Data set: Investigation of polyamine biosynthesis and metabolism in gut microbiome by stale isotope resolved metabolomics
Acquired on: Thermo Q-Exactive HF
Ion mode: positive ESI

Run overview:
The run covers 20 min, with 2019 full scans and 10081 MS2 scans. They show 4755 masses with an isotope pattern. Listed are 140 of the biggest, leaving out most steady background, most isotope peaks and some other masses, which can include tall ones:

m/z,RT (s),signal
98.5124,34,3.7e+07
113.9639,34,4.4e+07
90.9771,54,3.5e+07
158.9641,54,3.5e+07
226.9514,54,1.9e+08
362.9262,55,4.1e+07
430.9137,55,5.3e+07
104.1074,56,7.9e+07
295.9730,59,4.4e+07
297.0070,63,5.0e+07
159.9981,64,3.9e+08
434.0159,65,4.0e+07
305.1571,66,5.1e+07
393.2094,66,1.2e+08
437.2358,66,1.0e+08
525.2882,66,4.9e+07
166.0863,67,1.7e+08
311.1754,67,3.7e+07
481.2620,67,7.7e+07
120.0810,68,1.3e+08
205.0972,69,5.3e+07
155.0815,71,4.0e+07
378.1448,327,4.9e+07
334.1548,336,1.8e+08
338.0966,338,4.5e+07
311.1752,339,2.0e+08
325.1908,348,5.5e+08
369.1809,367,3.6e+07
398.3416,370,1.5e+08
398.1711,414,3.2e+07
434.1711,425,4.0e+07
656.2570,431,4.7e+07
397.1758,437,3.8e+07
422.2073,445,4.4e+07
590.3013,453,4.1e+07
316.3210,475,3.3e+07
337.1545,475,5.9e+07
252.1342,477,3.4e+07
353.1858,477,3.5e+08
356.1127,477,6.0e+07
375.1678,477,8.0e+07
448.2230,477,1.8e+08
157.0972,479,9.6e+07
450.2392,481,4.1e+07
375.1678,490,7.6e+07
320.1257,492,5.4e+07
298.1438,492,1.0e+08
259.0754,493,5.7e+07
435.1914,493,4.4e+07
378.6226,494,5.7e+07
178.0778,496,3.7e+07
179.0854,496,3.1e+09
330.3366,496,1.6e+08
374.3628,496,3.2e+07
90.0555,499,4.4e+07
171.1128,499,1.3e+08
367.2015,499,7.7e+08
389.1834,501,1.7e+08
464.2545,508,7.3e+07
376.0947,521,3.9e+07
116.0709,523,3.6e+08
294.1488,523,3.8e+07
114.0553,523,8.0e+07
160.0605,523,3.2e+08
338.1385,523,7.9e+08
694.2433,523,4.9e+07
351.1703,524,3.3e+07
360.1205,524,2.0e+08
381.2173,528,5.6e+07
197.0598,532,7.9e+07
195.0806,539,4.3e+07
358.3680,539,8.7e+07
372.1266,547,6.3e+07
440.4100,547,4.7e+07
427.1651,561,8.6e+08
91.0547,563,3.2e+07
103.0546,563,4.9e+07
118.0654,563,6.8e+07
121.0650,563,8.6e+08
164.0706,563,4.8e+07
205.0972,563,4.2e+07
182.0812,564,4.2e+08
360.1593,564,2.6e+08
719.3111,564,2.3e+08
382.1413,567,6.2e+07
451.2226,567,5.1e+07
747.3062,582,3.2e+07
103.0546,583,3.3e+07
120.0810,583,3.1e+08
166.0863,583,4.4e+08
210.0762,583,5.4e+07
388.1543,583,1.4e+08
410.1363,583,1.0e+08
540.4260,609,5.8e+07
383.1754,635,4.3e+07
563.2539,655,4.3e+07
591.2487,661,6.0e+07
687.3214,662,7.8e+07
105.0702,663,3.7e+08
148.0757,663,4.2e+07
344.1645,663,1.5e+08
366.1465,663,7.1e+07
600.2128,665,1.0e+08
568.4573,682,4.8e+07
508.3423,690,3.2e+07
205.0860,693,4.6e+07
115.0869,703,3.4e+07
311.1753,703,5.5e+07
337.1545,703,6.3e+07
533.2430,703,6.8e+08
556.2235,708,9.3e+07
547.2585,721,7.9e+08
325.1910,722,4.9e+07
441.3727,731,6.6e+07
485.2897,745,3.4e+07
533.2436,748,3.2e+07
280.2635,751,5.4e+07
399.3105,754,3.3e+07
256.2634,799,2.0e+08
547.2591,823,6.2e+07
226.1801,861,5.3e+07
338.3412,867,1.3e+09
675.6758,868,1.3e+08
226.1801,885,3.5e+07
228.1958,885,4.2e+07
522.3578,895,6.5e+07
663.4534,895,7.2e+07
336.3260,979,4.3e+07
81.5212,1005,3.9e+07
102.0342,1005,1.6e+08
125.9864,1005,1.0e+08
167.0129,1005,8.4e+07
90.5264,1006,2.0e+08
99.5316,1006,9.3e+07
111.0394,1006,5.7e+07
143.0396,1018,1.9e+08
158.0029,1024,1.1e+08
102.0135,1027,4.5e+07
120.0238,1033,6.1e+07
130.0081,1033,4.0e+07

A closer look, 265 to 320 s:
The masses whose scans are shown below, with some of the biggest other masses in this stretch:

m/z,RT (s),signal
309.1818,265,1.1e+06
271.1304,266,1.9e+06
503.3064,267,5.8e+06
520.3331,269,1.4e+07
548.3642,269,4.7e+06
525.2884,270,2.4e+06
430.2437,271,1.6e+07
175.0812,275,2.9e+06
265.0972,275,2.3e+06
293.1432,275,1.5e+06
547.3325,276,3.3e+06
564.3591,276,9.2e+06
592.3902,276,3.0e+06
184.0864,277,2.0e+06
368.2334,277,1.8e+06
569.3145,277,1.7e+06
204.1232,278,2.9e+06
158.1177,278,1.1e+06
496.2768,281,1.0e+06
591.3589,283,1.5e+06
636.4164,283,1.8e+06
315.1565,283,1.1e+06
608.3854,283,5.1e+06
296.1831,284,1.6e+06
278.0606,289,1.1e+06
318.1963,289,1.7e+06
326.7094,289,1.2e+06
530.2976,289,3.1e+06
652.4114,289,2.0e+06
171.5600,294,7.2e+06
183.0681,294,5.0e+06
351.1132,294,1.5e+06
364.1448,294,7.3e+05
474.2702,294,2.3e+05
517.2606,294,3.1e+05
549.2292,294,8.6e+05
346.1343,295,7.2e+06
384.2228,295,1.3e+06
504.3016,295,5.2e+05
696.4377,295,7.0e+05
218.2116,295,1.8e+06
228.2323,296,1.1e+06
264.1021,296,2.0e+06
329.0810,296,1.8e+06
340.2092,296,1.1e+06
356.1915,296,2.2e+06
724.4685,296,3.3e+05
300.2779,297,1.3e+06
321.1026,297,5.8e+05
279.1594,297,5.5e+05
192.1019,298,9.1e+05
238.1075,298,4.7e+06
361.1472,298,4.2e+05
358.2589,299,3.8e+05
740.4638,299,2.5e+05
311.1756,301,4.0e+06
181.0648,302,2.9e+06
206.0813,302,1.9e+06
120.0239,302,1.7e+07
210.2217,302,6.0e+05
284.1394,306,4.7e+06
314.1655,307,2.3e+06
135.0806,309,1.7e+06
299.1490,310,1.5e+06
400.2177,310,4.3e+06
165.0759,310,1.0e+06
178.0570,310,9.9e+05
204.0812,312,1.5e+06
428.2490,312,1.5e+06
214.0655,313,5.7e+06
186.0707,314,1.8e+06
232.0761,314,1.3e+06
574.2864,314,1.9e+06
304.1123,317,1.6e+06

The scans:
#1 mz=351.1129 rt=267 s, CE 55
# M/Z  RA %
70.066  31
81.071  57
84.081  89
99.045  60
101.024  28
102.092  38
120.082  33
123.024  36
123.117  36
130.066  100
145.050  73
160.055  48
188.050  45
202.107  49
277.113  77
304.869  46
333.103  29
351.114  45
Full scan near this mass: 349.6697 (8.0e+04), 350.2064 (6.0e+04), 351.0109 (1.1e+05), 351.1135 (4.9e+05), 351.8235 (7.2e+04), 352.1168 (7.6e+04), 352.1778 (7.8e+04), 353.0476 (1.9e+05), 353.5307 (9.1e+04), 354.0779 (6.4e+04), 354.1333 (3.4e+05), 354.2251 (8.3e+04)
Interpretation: Mass differences fit H2O to 333.103, C2H2O3 to 277.113. Fragments with one fitting formula: 130.066 C9H8N+, 102.092 C5H12NO+, 99.045 C5H7O2+, 84.081 C5H10N+, 81.071 C6H9+. No formula scored well. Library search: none.

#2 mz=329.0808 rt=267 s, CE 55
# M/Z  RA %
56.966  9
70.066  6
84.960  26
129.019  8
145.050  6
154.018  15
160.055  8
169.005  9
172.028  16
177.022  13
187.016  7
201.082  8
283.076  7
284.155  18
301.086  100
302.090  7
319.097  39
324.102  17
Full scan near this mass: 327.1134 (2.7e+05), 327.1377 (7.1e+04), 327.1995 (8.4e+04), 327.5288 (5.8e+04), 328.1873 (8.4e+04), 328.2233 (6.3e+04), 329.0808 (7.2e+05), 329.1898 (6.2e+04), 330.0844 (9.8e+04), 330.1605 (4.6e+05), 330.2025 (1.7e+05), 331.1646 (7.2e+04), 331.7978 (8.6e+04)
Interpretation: Mass differences fit CO to 301.086. Fragments with one fitting formula: 129.019 C5H5O4+. No formula scored well. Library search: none.

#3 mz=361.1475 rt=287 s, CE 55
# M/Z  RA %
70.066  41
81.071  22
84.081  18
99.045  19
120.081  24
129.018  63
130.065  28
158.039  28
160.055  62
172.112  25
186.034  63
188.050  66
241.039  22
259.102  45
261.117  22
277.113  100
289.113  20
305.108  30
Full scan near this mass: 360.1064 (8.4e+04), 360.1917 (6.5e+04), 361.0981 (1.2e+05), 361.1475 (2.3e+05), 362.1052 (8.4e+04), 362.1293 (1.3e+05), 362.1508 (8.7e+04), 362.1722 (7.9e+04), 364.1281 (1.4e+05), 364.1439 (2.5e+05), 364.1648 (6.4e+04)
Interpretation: Fragments with one fitting formula: 130.065 C9H8N+, 129.018 C5H5O4+, 120.081 C8H10N+, 81.071 C6H9+, 70.066 C4H8N+. No formula scored well. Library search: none.

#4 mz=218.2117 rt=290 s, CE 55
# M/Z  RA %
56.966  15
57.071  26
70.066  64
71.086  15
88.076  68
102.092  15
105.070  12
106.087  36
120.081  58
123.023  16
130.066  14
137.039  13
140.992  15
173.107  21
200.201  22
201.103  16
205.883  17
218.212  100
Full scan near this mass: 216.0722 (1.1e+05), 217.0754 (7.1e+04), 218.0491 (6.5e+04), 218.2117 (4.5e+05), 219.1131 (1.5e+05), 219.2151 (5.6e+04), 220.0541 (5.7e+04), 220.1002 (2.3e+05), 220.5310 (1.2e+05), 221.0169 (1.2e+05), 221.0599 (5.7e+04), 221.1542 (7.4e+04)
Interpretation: Mass differences fit H2O to 200.201. The ion is C12H28NO2+.

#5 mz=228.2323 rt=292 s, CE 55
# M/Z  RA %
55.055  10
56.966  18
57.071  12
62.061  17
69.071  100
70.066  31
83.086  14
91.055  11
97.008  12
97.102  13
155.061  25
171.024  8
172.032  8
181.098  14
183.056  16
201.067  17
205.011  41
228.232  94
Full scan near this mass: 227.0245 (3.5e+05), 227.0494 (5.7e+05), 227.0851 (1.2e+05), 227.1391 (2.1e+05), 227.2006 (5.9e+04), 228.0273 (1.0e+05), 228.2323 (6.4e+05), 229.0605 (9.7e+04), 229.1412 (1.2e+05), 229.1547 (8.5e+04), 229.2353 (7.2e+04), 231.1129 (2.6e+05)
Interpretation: Likely formula C14H29NO ([M+H]+, ion C14H30NO+).

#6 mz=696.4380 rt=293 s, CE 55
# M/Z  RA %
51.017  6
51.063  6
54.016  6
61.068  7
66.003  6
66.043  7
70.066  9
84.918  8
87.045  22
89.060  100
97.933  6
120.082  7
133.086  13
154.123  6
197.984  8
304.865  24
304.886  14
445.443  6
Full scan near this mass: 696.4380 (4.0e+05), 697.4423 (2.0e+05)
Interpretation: Likely HO-PEG15-OH, OCCOCCOCCOCCOCCOCCOCCOCCOCCOCCOCCOCCOCCOCCOCCO (C30H62O16, [M+NH4]+).
Structure candidates for C30H62O16 [M+NH4]+, most likely first:
HO-PEG15-OH, OCCOCCOCCOCCOCCOCCOCCOCCOCCOCCOCCOCCOCCOCCOCCO: 77%
other: 23%

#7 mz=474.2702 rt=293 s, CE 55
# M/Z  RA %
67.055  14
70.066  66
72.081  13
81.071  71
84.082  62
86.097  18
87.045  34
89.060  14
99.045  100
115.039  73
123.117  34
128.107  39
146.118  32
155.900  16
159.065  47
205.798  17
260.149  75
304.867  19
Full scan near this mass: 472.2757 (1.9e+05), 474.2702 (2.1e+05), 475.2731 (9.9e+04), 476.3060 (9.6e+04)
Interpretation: Fragments with one fitting formula: 128.107 C7H14NO+, 115.039 C5H7O3+, 99.045 C5H7O2+, 84.082 C5H10N+, 81.071 C6H9+. Tentative formulas, best first: C23H40NO9+, score 0.81. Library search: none.

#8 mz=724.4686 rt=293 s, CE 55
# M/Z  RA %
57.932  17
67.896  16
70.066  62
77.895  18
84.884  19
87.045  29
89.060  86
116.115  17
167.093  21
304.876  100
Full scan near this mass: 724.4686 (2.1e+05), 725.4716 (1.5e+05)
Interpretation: Fragments with one fitting formula: 89.060 C4H9O2+, 87.045 C4H7O2+, 70.066 C4H8N+. No formula scored well. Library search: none.

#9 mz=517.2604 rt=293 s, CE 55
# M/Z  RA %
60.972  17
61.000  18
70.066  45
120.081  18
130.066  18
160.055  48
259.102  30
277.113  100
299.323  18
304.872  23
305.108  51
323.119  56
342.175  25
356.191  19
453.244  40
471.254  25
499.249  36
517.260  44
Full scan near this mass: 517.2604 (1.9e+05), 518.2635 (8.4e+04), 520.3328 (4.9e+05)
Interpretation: Fragments with one fitting formula: 130.066 C9H8N+, 120.081 C8H10N+, 70.066 C4H8N+. No formula scored well. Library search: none.

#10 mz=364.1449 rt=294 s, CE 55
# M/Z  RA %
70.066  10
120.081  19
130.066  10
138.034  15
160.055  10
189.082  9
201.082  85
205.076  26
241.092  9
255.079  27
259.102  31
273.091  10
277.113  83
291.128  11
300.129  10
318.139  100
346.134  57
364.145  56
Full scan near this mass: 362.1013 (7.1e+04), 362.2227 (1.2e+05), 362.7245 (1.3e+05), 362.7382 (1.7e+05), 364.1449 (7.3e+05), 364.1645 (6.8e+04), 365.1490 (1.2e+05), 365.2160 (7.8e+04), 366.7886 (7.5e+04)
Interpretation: Mass differences fit H2O to 346.134, CH2O2 to 318.139. Fragments with one fitting formula: 130.066 C9H8N+, 120.081 C8H10N+. No formula scored well. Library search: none.

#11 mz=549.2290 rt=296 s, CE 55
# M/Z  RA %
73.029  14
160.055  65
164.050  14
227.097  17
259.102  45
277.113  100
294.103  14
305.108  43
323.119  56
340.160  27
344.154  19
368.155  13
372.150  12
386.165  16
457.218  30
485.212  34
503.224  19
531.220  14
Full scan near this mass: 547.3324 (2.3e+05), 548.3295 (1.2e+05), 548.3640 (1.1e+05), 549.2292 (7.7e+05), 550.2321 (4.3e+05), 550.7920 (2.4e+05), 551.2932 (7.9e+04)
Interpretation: Mass differences fit H2O to 531.220. Fragments with one fitting formula: 73.029 C3H5O2+. No formula scored well. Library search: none.

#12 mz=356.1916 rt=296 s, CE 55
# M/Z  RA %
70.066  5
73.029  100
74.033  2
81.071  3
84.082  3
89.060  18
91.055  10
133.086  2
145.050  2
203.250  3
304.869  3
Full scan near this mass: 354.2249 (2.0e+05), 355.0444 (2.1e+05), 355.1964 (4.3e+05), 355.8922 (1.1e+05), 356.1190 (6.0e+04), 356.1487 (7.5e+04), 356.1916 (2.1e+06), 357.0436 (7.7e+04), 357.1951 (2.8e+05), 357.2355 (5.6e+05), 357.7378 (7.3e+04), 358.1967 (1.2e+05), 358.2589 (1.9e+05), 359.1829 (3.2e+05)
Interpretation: Best ion formula, uncertain: C14H30NO9+.
Structure candidates for C14H26O9 [M+NH4]+, most likely first:
O=C(O)CCOCCOCCOCCOCCOCCC(=O)O: 24%
O=C(O)CCC(=O)OCCOCCOCCOCCOCCO: 11%
other: 65%

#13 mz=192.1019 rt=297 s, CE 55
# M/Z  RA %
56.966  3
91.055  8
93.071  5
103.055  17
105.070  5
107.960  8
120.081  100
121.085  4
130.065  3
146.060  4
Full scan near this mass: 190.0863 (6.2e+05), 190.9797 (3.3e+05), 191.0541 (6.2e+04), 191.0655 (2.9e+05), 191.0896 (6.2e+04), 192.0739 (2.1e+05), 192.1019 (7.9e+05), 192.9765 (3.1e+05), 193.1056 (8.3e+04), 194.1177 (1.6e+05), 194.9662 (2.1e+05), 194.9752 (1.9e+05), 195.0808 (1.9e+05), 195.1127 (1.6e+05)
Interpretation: The ion is C11H14NO2+.

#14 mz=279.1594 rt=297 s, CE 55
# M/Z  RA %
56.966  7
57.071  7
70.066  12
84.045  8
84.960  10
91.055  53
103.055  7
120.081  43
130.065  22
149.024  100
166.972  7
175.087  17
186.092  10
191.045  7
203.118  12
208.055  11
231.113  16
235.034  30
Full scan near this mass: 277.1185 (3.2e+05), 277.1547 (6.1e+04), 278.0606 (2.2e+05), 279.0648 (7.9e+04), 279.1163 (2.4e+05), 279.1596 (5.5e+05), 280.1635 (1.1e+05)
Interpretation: Fragments with one fitting formula: 149.024 C8H5O3+, 130.065 C9H8N+, 120.081 C8H10N+, 91.055 C7H7+, 70.066 C4H8N+. No formula scored well. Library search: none.

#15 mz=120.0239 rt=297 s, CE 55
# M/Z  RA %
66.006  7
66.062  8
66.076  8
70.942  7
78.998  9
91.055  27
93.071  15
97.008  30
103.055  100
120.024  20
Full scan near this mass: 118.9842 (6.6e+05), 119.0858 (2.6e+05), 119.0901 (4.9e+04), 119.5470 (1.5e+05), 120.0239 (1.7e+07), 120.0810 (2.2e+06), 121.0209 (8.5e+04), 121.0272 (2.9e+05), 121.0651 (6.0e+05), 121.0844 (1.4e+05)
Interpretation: No formula scored well. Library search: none.

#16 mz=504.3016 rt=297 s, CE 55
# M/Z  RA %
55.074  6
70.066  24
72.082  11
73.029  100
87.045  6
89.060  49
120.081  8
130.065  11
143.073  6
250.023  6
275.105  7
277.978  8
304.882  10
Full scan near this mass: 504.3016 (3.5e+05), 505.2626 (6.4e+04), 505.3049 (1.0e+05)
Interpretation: Fragments with one fitting formula: 130.065 C9H8N+, 120.081 C8H10N+, 89.060 C4H9O2+, 87.045 C4H7O2+, 73.029 C3H5O2+. No formula scored well. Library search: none.

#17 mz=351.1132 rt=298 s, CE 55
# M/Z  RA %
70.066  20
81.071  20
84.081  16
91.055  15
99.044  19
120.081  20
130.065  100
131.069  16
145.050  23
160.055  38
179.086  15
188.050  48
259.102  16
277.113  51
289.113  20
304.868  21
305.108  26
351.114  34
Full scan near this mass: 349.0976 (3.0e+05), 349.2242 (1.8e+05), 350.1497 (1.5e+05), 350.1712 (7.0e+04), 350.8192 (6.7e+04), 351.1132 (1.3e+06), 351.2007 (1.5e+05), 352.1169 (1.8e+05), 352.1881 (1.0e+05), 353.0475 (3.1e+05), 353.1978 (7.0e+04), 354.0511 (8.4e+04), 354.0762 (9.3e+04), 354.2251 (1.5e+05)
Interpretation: Mass differences fit CH2O2 to 305.108, C2H2O3 to 277.113. Fragments with one fitting formula: 130.065 C9H8N+, 120.081 C8H10N+, 99.044 C5H7O2+, 81.071 C6H9+, 70.066 C4H8N+. Tentative formulas, best first: C15H19N4O4S+, score 0.10. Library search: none.

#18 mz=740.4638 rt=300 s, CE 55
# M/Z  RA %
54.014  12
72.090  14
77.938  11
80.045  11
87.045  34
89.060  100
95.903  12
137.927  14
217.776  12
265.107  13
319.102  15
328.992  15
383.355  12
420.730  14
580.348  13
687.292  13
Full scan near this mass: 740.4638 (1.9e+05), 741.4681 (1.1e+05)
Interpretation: Likely HO-PEG16-OH, OCCOCCOCCOCCOCCOCCOCCOCCOCCOCCOCCOCCOCCOCCOCCOCCO (C32H66O17, [M+NH4]+).
Structure candidates for C32H66O17 [M+NH4]+, most likely first:
HO-PEG16-OH, OCCOCCOCCOCCOCCOCCOCCOCCOCCOCCOCCOCCOCCOCCOCCOCCO: 77%
other: 23%

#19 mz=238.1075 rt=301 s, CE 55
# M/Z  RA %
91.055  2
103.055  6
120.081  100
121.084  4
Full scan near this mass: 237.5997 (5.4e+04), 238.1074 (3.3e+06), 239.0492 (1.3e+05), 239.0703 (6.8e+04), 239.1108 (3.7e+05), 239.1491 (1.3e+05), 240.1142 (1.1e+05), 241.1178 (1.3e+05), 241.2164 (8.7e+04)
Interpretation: The ion is C12H16NO4+. Likely class: Carboxylic acids and derivatives.

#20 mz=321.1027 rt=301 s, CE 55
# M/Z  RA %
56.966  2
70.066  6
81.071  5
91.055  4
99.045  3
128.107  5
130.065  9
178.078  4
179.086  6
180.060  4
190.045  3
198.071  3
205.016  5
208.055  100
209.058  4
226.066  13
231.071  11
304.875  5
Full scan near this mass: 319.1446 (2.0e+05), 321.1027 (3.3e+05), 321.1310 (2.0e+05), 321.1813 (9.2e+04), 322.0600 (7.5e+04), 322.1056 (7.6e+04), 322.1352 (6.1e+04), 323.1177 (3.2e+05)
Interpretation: Fragments with one fitting formula: 130.065 C9H8N+, 128.107 C7H14NO+, 81.071 C6H9+, 70.066 C4H8N+. No formula scored well. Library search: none.

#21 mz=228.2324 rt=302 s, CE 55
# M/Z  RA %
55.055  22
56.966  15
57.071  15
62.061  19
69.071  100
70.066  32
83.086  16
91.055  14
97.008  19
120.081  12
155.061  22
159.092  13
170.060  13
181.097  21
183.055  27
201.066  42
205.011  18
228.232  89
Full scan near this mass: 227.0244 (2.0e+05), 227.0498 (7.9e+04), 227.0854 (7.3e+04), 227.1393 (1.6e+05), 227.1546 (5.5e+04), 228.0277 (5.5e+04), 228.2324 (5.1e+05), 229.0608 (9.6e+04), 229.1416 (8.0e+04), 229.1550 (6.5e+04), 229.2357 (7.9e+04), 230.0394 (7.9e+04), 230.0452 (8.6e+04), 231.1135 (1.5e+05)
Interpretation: Likely formula C14H29NO ([M+H]+, ion C14H30NO+).

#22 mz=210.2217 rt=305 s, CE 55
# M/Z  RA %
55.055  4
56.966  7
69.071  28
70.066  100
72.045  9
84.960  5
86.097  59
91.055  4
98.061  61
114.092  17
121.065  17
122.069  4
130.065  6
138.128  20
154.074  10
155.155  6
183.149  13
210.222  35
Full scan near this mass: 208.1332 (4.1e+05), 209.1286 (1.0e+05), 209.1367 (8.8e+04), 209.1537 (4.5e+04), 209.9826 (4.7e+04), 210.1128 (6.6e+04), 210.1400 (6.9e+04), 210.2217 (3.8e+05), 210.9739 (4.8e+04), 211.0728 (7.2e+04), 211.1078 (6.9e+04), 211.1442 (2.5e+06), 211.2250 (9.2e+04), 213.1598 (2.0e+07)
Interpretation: Likely formula C14H27N ([M+H]+, ion C14H28N+).

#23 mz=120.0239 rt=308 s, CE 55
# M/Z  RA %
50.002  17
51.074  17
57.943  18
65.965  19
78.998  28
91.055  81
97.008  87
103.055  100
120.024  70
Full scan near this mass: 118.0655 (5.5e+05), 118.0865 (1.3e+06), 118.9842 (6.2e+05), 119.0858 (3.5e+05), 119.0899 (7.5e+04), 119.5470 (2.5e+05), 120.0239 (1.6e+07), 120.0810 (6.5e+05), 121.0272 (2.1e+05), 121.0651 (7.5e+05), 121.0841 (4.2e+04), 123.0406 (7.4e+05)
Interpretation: No formula scored well. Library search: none.

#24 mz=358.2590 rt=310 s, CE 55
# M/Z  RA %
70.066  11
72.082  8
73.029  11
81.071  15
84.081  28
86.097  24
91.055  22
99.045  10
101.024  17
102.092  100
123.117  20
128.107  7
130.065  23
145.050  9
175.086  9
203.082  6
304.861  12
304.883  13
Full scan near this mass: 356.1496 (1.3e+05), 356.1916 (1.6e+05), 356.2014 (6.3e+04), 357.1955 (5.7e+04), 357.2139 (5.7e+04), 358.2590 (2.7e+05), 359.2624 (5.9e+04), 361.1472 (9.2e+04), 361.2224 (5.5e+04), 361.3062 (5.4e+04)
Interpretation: The ion is C19H36NO5+.

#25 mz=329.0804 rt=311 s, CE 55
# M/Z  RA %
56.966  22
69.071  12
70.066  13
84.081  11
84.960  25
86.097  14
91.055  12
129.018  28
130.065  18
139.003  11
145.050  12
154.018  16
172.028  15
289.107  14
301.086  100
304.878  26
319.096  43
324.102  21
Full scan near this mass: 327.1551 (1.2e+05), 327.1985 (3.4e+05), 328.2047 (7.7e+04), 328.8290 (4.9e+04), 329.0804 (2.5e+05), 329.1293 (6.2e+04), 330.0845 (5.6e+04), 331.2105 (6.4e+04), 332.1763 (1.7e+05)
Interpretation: Mass differences fit CO to 301.086. Fragments with one fitting formula: 130.065 C9H8N+, 91.055 C7H7+, 86.097 C5H12N+, 70.066 C4H8N+, 69.071 C5H9+. No formula scored well. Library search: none.

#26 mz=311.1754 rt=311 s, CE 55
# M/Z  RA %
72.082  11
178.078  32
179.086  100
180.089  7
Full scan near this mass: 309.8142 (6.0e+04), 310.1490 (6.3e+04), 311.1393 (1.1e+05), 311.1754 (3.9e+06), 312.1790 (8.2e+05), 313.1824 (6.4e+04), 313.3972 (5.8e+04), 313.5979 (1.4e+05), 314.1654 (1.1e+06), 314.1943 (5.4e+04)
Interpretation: Tentatively NCCCCNC(=O)OCC1c2ccccc2-c2ccccc21 or a related isomer (C19H22N2O2, [M+H]+).
Structure candidates for C19H22N2O2 [M+H]+, most likely first:
NCCCCNC(=O)OCC1c2ccccc2-c2ccccc21: 46%
other: 54%

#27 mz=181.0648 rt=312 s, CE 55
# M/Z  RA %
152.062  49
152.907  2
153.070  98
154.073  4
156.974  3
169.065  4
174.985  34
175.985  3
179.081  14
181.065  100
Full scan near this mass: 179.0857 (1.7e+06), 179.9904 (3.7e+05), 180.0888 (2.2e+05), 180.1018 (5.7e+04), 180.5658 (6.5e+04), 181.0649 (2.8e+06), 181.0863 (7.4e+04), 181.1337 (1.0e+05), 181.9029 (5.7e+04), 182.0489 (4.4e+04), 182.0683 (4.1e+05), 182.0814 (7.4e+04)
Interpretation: Mass differences fit CO to 153.070. Likely formula C13H8O ([M+H]+, ion C13H9O+).
Structure candidates for C13H8O [M+H]+, most likely first:
Fluorenone, O=C1c2ccccc2-c2ccccc21: 43%
Phenalen-1-one, O=C1C=Cc2cccc3cccc1c23: 6%
other: 51%

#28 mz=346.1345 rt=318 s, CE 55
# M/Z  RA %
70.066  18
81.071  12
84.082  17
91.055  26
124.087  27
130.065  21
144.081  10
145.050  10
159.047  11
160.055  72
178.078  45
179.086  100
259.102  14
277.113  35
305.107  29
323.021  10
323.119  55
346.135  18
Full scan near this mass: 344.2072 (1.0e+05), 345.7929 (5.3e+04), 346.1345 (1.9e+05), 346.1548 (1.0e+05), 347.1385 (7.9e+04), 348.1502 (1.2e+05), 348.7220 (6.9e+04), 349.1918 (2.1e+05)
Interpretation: Fragments with one fitting formula: 144.081 C10H10N+, 130.065 C9H8N+, 124.087 C6H10N3+, 91.055 C7H7+, 84.082 C5H10N+. No formula scored well. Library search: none.

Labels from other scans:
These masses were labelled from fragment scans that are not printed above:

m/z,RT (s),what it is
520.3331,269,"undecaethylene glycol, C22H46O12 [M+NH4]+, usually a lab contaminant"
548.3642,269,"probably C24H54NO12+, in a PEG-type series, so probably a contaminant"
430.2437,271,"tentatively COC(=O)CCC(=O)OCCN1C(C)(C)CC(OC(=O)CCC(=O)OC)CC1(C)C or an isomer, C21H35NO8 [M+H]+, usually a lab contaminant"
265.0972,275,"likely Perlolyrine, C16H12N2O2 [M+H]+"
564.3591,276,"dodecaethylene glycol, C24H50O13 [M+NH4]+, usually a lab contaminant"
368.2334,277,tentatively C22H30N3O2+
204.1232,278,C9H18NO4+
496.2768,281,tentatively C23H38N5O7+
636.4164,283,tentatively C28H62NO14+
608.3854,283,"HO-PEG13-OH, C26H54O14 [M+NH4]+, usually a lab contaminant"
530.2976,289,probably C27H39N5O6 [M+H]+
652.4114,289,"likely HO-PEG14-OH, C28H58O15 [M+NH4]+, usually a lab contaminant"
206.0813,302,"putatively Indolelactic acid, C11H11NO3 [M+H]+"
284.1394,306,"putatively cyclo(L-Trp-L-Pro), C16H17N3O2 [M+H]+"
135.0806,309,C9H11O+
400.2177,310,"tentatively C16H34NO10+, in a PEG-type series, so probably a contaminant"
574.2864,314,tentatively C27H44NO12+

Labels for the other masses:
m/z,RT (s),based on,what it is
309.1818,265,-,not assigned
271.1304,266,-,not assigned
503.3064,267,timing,"probably [M+H]+ of the molecule that gives 520.3331 (undecaethylene glycol), usually a lab contaminant"
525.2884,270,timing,"probably [M+Na]+ of the molecule that gives 520.3331 (undecaethylene glycol), usually a lab contaminant"
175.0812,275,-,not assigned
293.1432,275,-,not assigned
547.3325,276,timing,"probably [M+H]+ of the molecule that gives 564.3591 (dodecaethylene glycol), usually a lab contaminant"
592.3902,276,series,"probably an ethoxylated polymer, one of a series with steps of C2H4O"
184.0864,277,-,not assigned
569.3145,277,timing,"probably [M+Na]+ of the molecule that gives 564.3591 (dodecaethylene glycol), usually a lab contaminant"
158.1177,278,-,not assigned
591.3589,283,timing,"probably [M+H]+ of the molecule that gives 608.3854 (HO-PEG13-OH), usually a lab contaminant"
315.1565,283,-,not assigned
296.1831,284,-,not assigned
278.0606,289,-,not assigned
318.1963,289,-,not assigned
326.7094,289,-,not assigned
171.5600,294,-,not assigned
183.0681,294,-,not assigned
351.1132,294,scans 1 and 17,not assigned
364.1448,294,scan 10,not assigned
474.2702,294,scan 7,not assigned
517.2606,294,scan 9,not assigned
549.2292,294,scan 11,not assigned
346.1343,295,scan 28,not assigned
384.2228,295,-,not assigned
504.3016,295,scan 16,not assigned
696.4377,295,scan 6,"likely HO-PEG15-OH, C30H62O16 [M+NH4]+, usually a lab contaminant"
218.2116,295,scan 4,probably C12H28NO2+
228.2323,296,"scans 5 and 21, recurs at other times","probably C14H29NO [M+H]+ (perhaps background, or a peak's tail)"
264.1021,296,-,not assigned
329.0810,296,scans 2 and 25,not assigned
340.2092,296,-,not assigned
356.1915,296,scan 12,"tentatively C14H30NO9+, in a PEG-type series, so probably a contaminant"
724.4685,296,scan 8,not assigned
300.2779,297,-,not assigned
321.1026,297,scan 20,not assigned
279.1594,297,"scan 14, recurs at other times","not assigned (perhaps background, or a peak's tail)"
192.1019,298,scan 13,C11H14NO2+
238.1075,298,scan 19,C12H16NO4+
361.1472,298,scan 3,not assigned
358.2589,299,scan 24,C19H36NO5+
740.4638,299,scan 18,"likely HO-PEG16-OH, C32H66O17 [M+NH4]+, usually a lab contaminant"
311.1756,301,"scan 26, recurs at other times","tentatively NCCCCNC(=O)OCC1c2ccccc2-c2ccccc21 or an isomer, C19H22N2O2 [M+H]+ (perhaps background, or a peak's tail)"
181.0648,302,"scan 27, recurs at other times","probably C13H8O [M+H]+ (perhaps background, or a peak's tail)"
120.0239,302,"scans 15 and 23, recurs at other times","not assigned (perhaps background, or a peak's tail)"
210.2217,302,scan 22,probably C14H27N [M+H]+
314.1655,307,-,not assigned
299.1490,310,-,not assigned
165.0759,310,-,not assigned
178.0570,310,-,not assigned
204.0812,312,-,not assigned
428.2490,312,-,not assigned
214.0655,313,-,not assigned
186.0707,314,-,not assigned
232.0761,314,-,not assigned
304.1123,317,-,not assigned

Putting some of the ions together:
- At 269 s, 3 masses probably come from one molecule, undecaethylene glycol (C22H46O12), usually a lab contaminant: 520.3331 [M+NH4]+, 503.3064 [M+H]+ and 525.2884 [M+Na]+.
- At 276 s, 3 masses probably come from one molecule, dodecaethylene glycol (C24H50O13), usually a lab contaminant: 564.3591 [M+NH4]+, 547.3325 [M+H]+ and 569.3145 [M+Na]+.
- At 283 s, 2 masses probably come from one molecule, HO-PEG13-OH (C26H54O14), usually a lab contaminant: 608.3854 [M+NH4]+ and 591.3589 [M+H]+.